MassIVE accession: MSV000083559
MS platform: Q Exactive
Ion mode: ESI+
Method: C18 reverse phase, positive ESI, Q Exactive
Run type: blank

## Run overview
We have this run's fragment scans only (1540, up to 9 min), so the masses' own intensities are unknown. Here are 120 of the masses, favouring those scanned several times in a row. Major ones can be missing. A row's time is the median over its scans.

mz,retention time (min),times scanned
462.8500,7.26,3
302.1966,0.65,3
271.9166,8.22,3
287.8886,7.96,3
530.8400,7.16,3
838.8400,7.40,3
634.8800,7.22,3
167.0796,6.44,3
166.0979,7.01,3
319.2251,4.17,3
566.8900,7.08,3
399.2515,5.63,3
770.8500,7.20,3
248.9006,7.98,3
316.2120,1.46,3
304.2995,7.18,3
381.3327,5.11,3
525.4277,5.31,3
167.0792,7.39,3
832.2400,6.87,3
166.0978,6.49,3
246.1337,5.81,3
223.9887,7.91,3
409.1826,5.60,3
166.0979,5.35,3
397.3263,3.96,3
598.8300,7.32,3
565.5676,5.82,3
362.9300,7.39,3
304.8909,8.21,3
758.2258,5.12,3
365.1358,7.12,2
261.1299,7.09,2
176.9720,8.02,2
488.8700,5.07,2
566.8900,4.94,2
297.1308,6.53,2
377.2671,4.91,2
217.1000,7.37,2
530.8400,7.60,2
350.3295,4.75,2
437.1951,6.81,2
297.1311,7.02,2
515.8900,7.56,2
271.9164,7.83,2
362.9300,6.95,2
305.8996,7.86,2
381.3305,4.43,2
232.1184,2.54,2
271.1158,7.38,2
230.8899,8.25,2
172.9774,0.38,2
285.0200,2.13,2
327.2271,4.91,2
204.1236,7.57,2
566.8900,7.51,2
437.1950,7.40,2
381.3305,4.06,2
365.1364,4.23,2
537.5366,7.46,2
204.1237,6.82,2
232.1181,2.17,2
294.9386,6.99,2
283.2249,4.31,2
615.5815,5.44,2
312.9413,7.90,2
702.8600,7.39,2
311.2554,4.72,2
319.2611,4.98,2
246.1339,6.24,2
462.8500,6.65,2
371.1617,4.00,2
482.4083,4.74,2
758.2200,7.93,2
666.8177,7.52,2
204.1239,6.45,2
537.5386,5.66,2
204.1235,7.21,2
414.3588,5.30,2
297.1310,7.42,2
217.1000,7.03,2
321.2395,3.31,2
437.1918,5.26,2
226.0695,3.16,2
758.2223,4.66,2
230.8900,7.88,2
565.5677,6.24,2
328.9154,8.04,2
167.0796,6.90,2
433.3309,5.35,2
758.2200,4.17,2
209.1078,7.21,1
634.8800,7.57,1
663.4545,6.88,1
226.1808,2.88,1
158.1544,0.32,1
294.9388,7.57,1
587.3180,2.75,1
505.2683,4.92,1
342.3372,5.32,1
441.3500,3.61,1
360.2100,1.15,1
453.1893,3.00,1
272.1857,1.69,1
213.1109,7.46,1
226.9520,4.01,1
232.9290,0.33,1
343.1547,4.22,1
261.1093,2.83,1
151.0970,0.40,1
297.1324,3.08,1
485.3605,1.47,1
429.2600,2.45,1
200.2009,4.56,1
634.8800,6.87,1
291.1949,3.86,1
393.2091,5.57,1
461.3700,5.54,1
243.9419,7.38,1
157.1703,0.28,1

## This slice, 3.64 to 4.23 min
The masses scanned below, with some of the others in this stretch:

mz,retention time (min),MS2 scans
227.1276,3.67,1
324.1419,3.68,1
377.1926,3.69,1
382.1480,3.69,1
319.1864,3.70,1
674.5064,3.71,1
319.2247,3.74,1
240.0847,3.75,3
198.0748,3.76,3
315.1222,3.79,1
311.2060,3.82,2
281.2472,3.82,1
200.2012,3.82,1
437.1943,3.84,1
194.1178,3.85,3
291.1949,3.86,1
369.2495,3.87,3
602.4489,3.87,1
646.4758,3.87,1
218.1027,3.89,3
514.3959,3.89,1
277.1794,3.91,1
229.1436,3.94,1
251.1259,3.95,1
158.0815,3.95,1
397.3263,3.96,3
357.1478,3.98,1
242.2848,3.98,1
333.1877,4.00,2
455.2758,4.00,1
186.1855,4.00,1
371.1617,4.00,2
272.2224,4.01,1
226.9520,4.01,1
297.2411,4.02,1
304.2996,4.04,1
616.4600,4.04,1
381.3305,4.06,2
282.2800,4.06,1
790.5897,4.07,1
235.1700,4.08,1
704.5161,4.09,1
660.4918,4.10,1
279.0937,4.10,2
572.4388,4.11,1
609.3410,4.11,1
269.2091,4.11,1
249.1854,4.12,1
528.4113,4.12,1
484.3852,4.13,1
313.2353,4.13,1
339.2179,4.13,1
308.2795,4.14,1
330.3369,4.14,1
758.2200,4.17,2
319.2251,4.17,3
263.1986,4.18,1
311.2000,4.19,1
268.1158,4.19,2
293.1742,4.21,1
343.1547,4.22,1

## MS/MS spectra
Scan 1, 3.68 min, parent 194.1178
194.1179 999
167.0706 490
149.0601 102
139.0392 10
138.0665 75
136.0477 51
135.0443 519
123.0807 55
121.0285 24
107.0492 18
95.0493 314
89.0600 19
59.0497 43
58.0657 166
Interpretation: C11H16NO2+; most likely C11H15NO2 as [M+H]+. No structure assigned.
Peak assignments: 194.1179 C11H16NO2+ (precursor); 149.0601 C9H9O2+ (loss of C2H7N); 135.0443 C8H7O2+ (loss of C3H9N); 123.0807 C8H11O+ (loss of C3H5NO); 121.0285 C7H5O2+ (loss of C4H11N); 95.0493 C6H7O+ (loss of C5H9NO); 59.0497 C3H7O+ (loss of C8H9NO); 58.0657 C3H8N+ (loss of C8H8O2)

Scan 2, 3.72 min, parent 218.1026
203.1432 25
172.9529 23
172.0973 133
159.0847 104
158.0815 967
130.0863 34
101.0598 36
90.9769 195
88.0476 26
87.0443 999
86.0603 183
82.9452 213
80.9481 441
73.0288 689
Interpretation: C9H16NO5+; most likely C9H15NO5 as [M+H]+. No structure assigned.
Peak assignments: 172.0973 C8H14NO3+ (loss of CH2O2); 158.0815 C7H12NO3+ (loss of C2H4O2); 87.0443 C4H7O2+ (loss of C5H9NO3); 86.0603 C4H8NO+ (loss of C5H8O4); 73.0288 C3H5O2+ (loss of C6H11NO3)

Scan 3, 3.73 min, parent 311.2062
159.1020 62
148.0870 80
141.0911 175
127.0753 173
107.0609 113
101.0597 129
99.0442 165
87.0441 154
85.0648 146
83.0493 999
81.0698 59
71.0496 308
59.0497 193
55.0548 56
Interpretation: Tentative composition C14H31O7+.
Peak assignments: 159.1020 C8H15O3+; 141.0911 C8H13O2+; 127.0753 C7H11O2+; 101.0597 C5H9O2+; 99.0442 C5H7O2+; 87.0441 C4H7O2+; 85.0648 C5H9O+; 83.0493 C5H7O+; 81.0698 C6H9+; 71.0496 C4H7O+; 59.0497 C3H7O+; 55.0548 C4H7+
Structure candidates for C14H30O7 [M+H]+, most likely first: 15% CC(O)COCC(CO)(COCC(C)O)COCC(C)O; 85% something else

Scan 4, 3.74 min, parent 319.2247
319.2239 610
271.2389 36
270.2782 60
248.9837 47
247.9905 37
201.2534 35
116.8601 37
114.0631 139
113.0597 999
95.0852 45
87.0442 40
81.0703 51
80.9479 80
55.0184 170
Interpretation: Fragments with one fitting formula: 81.0703 C6H9+, 55.0184 C3H3O+. Candidate ion formulas, none certain: C15H31N2O5+, score 0.08.

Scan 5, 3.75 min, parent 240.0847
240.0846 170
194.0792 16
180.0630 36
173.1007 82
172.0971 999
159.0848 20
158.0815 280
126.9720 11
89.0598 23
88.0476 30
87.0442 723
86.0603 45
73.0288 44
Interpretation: C9H15NNaO5+; most likely C9H15NO5 as [M+Na]+. No structure assigned. This ion alone may not settle the call.
Peak assignments: 240.0846 C9H15NNaO5+ (precursor); 172.0971 C8H14NO3+ (loss of CHNaO2); 158.0815 C7H12NO3+ (loss of C2H3NaO2); 87.0442 C4H7O2+ (loss of C5H8NNaO3); 86.0603 C4H8NO+ (loss of C5H7NaO4); 73.0288 C3H5O2+ (loss of C6H10NNaO3)

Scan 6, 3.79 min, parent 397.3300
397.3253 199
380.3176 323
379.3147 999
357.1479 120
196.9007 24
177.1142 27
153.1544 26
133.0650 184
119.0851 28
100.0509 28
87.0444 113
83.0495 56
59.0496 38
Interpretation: Fragments with one fitting formula: 87.0444 C4H7O2+, 83.0495 C5H7O+.

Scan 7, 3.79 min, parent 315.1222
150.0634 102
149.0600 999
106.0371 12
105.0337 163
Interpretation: Likely Diethylene glycol dibenzoate, O=C(OCCOCCOC(=O)c1ccccc1)c1ccccc1 (C18H18O5, [M+H]+).
Peak assignments: 149.0600 C9H9O2+ (*CCOC(=O)c1ccccc1); 105.0337 C7H5O+ benzoyl
Structure candidates for C18H18O5 [M+H]+, most likely first: 84% Diethylene glycol dibenzoate, O=C(OCCOCCOC(=O)c1ccccc1)c1ccccc1; 16% something else

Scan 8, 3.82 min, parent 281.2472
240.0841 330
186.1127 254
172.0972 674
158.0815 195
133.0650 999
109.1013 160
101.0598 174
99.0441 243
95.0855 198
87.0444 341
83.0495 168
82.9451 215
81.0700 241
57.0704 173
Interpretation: Tentative composition C18H33O2+. This scan alone may not settle the call.

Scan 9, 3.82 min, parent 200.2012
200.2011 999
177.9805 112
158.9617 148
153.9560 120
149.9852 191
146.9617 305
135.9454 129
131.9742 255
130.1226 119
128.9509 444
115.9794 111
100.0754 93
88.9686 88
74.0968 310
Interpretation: Ion formula C12H26NO+; adduct and structure open. This scan alone may not settle the call. Much of the strong signal is not assigned to this ion.

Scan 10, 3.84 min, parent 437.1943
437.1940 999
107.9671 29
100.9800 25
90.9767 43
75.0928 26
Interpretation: Tentative composition C24H30NaO6+. This scan alone may not settle the call.

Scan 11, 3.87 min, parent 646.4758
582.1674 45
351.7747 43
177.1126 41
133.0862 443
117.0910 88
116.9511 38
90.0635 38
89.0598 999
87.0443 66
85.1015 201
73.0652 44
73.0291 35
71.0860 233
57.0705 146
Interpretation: C31H68NO12+; most likely C31H64O12 as [M+NH4]+. No structure assigned. Class: Organooxygen compounds.
Peak assignments: 177.1126 C8H17O4+; 133.0862 C6H13O3+; 117.0910 C6H13O2+; 89.0598 C4H9O2+; 87.0443 C4H7O2+; 85.1015 C6H13+; 73.0652 C4H9O+; 71.0860 C5H11+; 57.0705 C4H9+
Structure candidates for C31H64O12 [M+NH4]+, most likely first: 45% CCCCCCCCCOCCOCCOCCOCCOCCOCCOCCOCCOCCOCCOCCO; 55% something else

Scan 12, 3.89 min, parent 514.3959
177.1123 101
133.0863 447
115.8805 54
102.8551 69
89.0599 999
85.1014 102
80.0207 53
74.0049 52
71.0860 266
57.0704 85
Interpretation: C25H56NO9+; most likely C25H52O9 as [M+NH4]+. No structure assigned. Class: Organooxygen compounds.
Peak assignments: 177.1123 C8H17O4+; 133.0863 C6H13O3+; 89.0599 C4H9O2+; 85.1014 C6H13+; 71.0860 C5H11+; 57.0704 C4H9+
Structure candidates for C25H52O9 [M+NH4]+, most likely first: 46% CCCCCCCCCOCCOCCOCCOCCOCCOCCOCCOCCO; 3% CC(C)CCCCCCOCCOCCOCCOCCOCCOCCOCCOCCO (in silico); 51% something else

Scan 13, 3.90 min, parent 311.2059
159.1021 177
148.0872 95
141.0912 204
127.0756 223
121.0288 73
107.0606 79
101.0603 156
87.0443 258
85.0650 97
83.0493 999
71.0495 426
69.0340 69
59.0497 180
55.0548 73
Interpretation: Tentative composition C14H31O7+.
Peak assignments: 159.1021 C8H15O3+; 141.0912 C8H13O2+; 127.0756 C7H11O2+; 121.0288 C7H5O2+; 101.0603 C5H9O2+; 87.0443 C4H7O2+; 85.0650 C5H9O+; 83.0493 C5H7O+; 71.0495 C4H7O+; 69.0340 C4H5O+; 59.0497 C3H7O+; 55.0548 C4H7+
Structure candidates for C14H30O7 [M+H]+, most likely first: 15% CC(O)COCC(CO)(COCC(C)O)COCC(C)O; 85% something else

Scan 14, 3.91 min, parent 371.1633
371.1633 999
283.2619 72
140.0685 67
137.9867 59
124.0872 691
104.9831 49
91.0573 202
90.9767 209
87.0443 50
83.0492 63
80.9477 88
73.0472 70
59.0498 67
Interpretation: Fragments with one fitting formula: 87.0443 C4H7O2+, 59.0498 C3H7O+.

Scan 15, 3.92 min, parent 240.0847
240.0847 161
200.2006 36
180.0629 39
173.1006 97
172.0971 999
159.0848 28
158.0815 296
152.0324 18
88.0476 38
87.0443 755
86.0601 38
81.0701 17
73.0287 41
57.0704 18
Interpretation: C9H15NNaO5+; most likely C9H15NO5 as [M+Na]+. No structure assigned. This ion alone may not settle the call.
Peak assignments: 240.0847 C9H15NNaO5+ (precursor); 172.0971 C8H14NO3+ (loss of CHNaO2); 158.0815 C7H12NO3+ (loss of C2H3NaO2); 87.0443 C4H7O2+ (loss of C5H8NNaO3); 73.0287 C3H5O2+ (loss of C6H10NNaO3)

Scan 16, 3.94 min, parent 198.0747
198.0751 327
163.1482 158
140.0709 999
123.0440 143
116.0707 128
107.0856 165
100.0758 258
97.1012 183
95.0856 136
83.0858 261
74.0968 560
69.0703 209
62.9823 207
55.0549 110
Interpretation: Fragments with one fitting formula: 140.0709 C7H10NO2+, 116.0707 C5H10NO2+, 100.0758 C5H10NO+, 95.0856 C7H11+, 83.0858 C6H11+, 74.0968 C4H12N+, 69.0703 C5H9+, 55.0549 C4H7+.

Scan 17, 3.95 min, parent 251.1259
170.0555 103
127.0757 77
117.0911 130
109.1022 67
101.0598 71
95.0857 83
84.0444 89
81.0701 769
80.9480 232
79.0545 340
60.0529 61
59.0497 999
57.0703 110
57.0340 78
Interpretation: C12H20NaO4+; most likely C12H20O4 as [M+Na]+. No structure assigned. This ion alone may not settle the call.
Peak assignments: 127.0757 C7H11O2+ (loss of C5H9NaO2); 117.0911 C6H13O2+ (loss of C6H7NaO2); 109.1022 C8H13+ (loss of C4H7NaO4); 101.0598 C5H9O2+ (loss of C7H11NaO2); 95.0857 C7H11+ (loss of C5H9NaO4); 81.0701 C6H9+ (loss of C6H11NaO4); 79.0545 C6H7+ (loss of C6H13NaO4); 59.0497 C3H7O+ (loss of C9H13NaO3); 57.0703 C4H9+ (loss of C8H11NaO4); 57.0340 C3H5O+ (loss of C9H15NaO3)

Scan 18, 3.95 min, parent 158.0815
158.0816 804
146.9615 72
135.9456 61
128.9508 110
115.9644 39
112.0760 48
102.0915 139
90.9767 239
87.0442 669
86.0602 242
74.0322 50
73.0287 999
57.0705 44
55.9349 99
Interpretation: Tentative composition C7H12NO3+.
Peak assignments: 158.0816 C7H12NO3+ (precursor); 112.0760 C6H10NO+ (loss of CH2O2); 102.0915 C5H12NO+ (loss of C2O2); 87.0442 C4H7O2+ (loss of C3H5NO); 86.0602 C4H8NO+ (loss of C3H4O2); 73.0287 C3H5O2+ (loss of C4H7NO); 57.0705 C4H9+ (loss of C3H3NO3)

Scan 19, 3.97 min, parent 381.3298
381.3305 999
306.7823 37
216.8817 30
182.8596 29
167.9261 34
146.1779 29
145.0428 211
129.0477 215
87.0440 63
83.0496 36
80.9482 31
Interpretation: Fragments with one fitting formula: 87.0440 C4H7O2+, 83.0496 C5H7O+.

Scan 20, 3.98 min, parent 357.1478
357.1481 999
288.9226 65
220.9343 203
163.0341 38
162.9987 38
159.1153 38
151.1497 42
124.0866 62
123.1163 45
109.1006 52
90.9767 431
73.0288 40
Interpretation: Fragments with one fitting formula: 124.0866 C6H10N3+, 123.1163 C9H15+, 109.1006 C8H13+, 73.0288 C3H5O2+.

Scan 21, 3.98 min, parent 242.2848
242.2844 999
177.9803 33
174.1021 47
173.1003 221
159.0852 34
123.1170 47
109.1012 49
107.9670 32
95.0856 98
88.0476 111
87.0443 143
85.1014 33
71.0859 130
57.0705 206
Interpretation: Ion formula C16H36N+; adduct and structure open.

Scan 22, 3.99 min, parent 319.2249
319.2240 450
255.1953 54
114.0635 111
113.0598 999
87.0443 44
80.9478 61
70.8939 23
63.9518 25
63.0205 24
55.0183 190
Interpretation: C18H32NaO3+; most likely C18H32O3 as [M+Na]+. No structure assigned. This scan alone may not settle the call.
Peak assignments: 319.2240 C18H32NaO3+ (precursor); 255.1953 C15H27O3+ (loss of C3H5Na); 113.0598 C6H9O2+; 87.0443 C4H7O2+; 55.0183 C3H3O+

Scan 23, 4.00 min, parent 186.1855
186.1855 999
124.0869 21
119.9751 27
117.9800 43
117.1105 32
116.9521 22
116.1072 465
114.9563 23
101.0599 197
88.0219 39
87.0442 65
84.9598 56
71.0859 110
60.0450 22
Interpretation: C11H24NO+; most likely C11H23NO as [M+H]+. No structure assigned.
Peak assignments: 186.1855 C11H24NO+ (precursor); 116.1072 C6H14NO+ (loss of C5H10); 71.0859 C5H11+ (loss of C6H13NO); 60.0450 C2H6NO+ (loss of C9H18)

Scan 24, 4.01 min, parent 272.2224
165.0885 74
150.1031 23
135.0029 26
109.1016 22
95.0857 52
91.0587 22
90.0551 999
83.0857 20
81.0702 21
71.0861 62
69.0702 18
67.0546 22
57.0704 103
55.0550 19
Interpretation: C15H30NO3+; most likely C15H29NO3 as [M+H]+. No structure assigned. Class: Carboxylic acids and derivatives.
Peak assignments: 95.0857 C7H11+ (loss of C8H19NO3); 90.0551 C3H8NO2+ (loss of C12H22O); 71.0861 C5H11+; 57.0704 C4H9+

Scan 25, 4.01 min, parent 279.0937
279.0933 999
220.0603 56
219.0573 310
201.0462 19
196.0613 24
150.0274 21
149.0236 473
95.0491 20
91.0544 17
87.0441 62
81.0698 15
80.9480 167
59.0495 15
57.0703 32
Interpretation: Ion formula C18H16OP+; adduct and structure open.

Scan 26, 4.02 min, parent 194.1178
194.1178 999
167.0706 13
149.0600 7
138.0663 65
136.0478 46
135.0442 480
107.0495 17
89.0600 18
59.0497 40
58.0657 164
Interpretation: Tentatively (4-carboxyphenyl)methyl-trimethylazanium, C[N+](C)(C)Cc1ccc(C(=O)O)cc1 or a related isomer (C11H16NO2, [M]+).
Peak assignments: 194.1178 C11H16NO2+ (precursor); 135.0442 C8H7O2+ (loss of C3H9N); 59.0497 C3H7O+ (loss of C8H9NO); 58.0657 C3H8N+ (loss of C8H8O2)
Structure candidates for C11H16NO2 [M]+, most likely first: 39% (4-carboxyphenyl)methyl-trimethylazanium, C[N+](C)(C)Cc1ccc(C(=O)O)cc1; 6% (3-carboxyphenyl)methyl-trimethylazanium, C[N+](C)(C)Cc1cccc(C(=O)O)c1; 55% something else

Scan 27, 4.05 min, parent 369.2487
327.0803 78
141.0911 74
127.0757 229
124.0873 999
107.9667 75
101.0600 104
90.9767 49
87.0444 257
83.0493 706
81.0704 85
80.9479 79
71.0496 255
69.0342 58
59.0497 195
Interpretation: Fragments with one fitting formula: 127.0757 C7H11O2+, 101.0600 C5H9O2+, 87.0444 C4H7O2+, 83.0493 C5H7O+, 81.0704 C6H9+, 71.0496 C4H7O+, 69.0342 C4H5O+, 59.0497 C3H7O+.

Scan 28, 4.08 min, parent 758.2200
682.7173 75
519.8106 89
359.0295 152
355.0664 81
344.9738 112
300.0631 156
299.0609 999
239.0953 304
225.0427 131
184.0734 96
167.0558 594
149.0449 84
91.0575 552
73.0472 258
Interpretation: Reads as siloxane background ion.

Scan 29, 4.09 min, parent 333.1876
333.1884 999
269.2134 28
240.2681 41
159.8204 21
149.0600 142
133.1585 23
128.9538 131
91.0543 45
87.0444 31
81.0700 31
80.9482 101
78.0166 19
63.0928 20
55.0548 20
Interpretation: Fragments with one fitting formula: 91.0543 C7H7+, 87.0444 C4H7O2+, 81.0700 C6H9+, 55.0548 C4H7+. Often a marker: 91.0543 (benzyl or tropylium); isomers are possible.

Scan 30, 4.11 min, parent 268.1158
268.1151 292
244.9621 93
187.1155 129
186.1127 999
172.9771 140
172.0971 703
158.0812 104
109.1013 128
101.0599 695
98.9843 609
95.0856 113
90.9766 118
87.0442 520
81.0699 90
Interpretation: Fragments with one fitting formula: 109.1013 C8H13+, 101.0599 C5H9O2+, 95.0856 C7H11+, 87.0442 C4H7O2+, 81.0699 C6H9+.

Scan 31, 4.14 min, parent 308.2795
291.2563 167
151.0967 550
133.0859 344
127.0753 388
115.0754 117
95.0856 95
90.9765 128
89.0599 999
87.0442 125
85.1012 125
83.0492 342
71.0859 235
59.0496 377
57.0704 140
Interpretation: Tentatively 2-[2-(2-decoxyethoxy)ethoxy]ethanol, CCCCCCCCCCOCCOCCOCCO or a related isomer (C16H34O4, [M+NH4]+). Class: Organooxygen compounds.
Peak assignments: 151.0967 C6H15O4+ (loss of C10H23N); 127.0753 C7H11O2+; 115.0754 C6H11O2+; 95.0856 C7H11+; 87.0442 C4H7O2+; 85.1012 C6H13+; 83.0492 C5H7O+; 71.0859 C5H11+; 59.0496 C3H7O+; 57.0704 C4H9+
Structure candidates for C16H34O4 [M+NH4]+, most likely first: 26% 2-[2-(2-decoxyethoxy)ethoxy]ethanol, CCCCCCCCCCOCCOCCOCCO; 74% something else

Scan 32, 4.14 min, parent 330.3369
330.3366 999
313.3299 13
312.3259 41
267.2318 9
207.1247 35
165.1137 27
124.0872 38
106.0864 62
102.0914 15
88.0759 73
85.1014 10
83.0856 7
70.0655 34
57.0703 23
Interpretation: Ion formula C20H44NO2+; adduct and structure open.
Peak assignments: 330.3366 C20H44NO2+ (precursor); 312.3259 C20H42NO+ (loss of H2O); 85.1014 C6H13+; 83.0856 C6H11+; 57.0703 C4H9+

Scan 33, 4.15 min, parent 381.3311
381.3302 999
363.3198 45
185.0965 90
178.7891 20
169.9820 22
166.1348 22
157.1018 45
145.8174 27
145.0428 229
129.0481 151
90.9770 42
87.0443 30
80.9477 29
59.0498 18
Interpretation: Mass differences fit H2O to 363.3198. Fragments with one fitting formula: 157.1018 C12H13+, 87.0443 C4H7O2+, 59.0498 C3H7O+.

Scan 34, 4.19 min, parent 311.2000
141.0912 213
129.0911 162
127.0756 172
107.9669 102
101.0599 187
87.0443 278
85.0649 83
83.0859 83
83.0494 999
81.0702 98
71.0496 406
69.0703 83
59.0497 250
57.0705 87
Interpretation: Fragments with one fitting formula: 141.0912 C8H13O2+, 127.0756 C7H11O2+, 101.0599 C5H9O2+, 87.0443 C4H7O2+, 85.0649 C5H9O+, 83.0859 C6H11+, 83.0494 C5H7O+, 81.0702 C6H9+, 71.0496 C4H7O+, 69.0703 C5H9+, 59.0497 C3H7O+, 57.0705 C4H9+. Candidate ion formulas, none certain: C21H27O2+, score 0.41.

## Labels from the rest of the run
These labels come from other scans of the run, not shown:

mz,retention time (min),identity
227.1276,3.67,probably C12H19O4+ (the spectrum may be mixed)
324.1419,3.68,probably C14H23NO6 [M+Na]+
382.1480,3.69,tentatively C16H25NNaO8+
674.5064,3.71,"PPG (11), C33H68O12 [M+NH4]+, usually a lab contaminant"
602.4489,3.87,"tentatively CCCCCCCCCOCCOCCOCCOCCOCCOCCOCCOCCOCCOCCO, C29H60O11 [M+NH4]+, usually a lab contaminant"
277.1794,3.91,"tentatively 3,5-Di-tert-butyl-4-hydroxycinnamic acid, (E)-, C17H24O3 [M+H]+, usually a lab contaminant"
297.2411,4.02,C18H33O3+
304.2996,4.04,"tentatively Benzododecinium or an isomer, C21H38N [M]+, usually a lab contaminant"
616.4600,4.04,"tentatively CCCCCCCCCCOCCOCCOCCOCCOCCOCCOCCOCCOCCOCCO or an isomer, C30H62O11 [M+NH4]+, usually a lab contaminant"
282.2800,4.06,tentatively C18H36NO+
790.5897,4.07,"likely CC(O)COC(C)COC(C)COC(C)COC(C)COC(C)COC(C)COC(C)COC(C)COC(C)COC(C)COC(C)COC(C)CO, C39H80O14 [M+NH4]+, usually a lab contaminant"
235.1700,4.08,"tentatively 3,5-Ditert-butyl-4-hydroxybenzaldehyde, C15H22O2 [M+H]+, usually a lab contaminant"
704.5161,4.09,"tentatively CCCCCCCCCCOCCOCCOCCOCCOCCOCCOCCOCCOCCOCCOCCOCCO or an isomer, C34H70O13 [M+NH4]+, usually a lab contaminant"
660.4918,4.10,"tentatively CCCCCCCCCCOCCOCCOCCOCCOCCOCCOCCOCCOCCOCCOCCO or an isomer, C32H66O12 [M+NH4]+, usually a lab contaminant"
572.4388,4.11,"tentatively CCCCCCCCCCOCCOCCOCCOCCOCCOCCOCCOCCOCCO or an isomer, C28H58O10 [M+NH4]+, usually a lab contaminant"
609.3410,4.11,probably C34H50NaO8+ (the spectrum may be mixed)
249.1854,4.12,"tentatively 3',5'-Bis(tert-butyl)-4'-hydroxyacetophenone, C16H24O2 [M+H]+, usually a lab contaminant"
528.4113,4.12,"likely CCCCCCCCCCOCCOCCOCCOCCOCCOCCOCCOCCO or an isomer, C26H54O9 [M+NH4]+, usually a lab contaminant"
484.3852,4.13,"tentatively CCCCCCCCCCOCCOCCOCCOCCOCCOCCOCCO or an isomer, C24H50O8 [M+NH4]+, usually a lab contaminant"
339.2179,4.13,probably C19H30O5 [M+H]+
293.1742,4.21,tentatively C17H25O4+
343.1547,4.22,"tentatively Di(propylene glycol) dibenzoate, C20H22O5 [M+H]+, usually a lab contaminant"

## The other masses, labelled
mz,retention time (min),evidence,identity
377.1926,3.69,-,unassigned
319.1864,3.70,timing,probably [M+NH4]+ of the molecule that gives 324.1419 (C14H23NO6)
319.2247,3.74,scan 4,unassigned
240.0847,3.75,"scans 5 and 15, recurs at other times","probably C9H15NO5 [M+Na]+ (perhaps background, or a peak's tail)"
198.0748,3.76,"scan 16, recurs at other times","unassigned (perhaps background, or a peak's tail)"
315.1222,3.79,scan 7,"likely Diethylene glycol dibenzoate, C18H18O5 [M+H]+, usually a lab contaminant"
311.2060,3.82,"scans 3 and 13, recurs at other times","tentatively C14H31O7+ (perhaps background, or a peak's tail)"
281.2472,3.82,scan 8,tentatively C18H33O2+
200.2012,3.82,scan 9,probably C12H26NO+ (the spectrum may be mixed)
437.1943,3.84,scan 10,tentatively C24H30NaO6+
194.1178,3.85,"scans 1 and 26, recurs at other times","tentatively (4-carboxyphenyl)methyl-trimethylazanium or an isomer, C11H16NO2 [M]+, usually a lab contaminant (perhaps background, or a peak's tail)"
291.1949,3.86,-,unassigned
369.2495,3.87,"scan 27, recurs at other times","unassigned (perhaps background, or a peak's tail)"
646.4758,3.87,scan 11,probably C31H64O12 [M+NH4]+
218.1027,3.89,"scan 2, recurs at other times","probably C9H15NO5 [M+H]+ (perhaps background, or a peak's tail)"
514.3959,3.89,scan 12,probably C25H52O9 [M+NH4]+
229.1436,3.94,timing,probably [M+H]+ of the molecule that gives 251.1259 (C12H20O4)
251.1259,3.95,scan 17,probably C12H20O4 [M+Na]+
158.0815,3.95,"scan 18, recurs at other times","tentatively C7H12NO3+ (perhaps background, or a peak's tail)"
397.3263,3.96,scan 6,unassigned
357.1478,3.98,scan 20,unassigned
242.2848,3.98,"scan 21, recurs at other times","probably C16H36N+ (perhaps background, or a peak's tail)"
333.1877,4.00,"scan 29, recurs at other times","unassigned (perhaps background, or a peak's tail)"
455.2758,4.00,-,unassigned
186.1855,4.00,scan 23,probably C11H23NO [M+H]+
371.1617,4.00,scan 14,unassigned
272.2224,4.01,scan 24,probably C15H29NO3 [M+H]+
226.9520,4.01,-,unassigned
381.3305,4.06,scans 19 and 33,unassigned
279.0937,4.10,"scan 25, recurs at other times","probably C18H16OP+ (perhaps background, or a peak's tail)"
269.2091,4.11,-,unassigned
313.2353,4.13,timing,"probably [M+Na]+ of the molecule that gives 308.2795 (tentatively 2-[2-(2-decoxyethoxy)ethoxy]ethanol or an isomer), usually a lab contaminant"
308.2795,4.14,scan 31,"tentatively 2-[2-(2-decoxyethoxy)ethoxy]ethanol or an isomer, C16H34O4 [M+NH4]+, usually a lab contaminant"
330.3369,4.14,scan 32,C20H44NO2+
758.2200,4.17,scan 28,probably a siloxane background ion
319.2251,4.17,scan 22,probably C18H32O3 [M+Na]+
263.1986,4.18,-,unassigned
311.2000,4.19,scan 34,unassigned
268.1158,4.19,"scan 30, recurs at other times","unassigned (perhaps background, or a peak's tail)"

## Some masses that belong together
- At 3.68 min, 2 masses probably come from one molecule, C14H23NO6: 324.1419 [M+Na]+ and 319.1864 [M+NH4]+.
- At 3.95 min, 2 masses probably come from one molecule, C12H20O4: 251.1259 [M+Na]+ and 229.1436 [M+H]+.
- At 4.14 min, 2 masses probably come from one molecule, tentatively 2-[2-(2-decoxyethoxy)ethoxy]ethanol or an isomer (C16H34O4), usually a lab contaminant: 308.2795 [M+NH4]+ and 313.2353 [M+Na]+.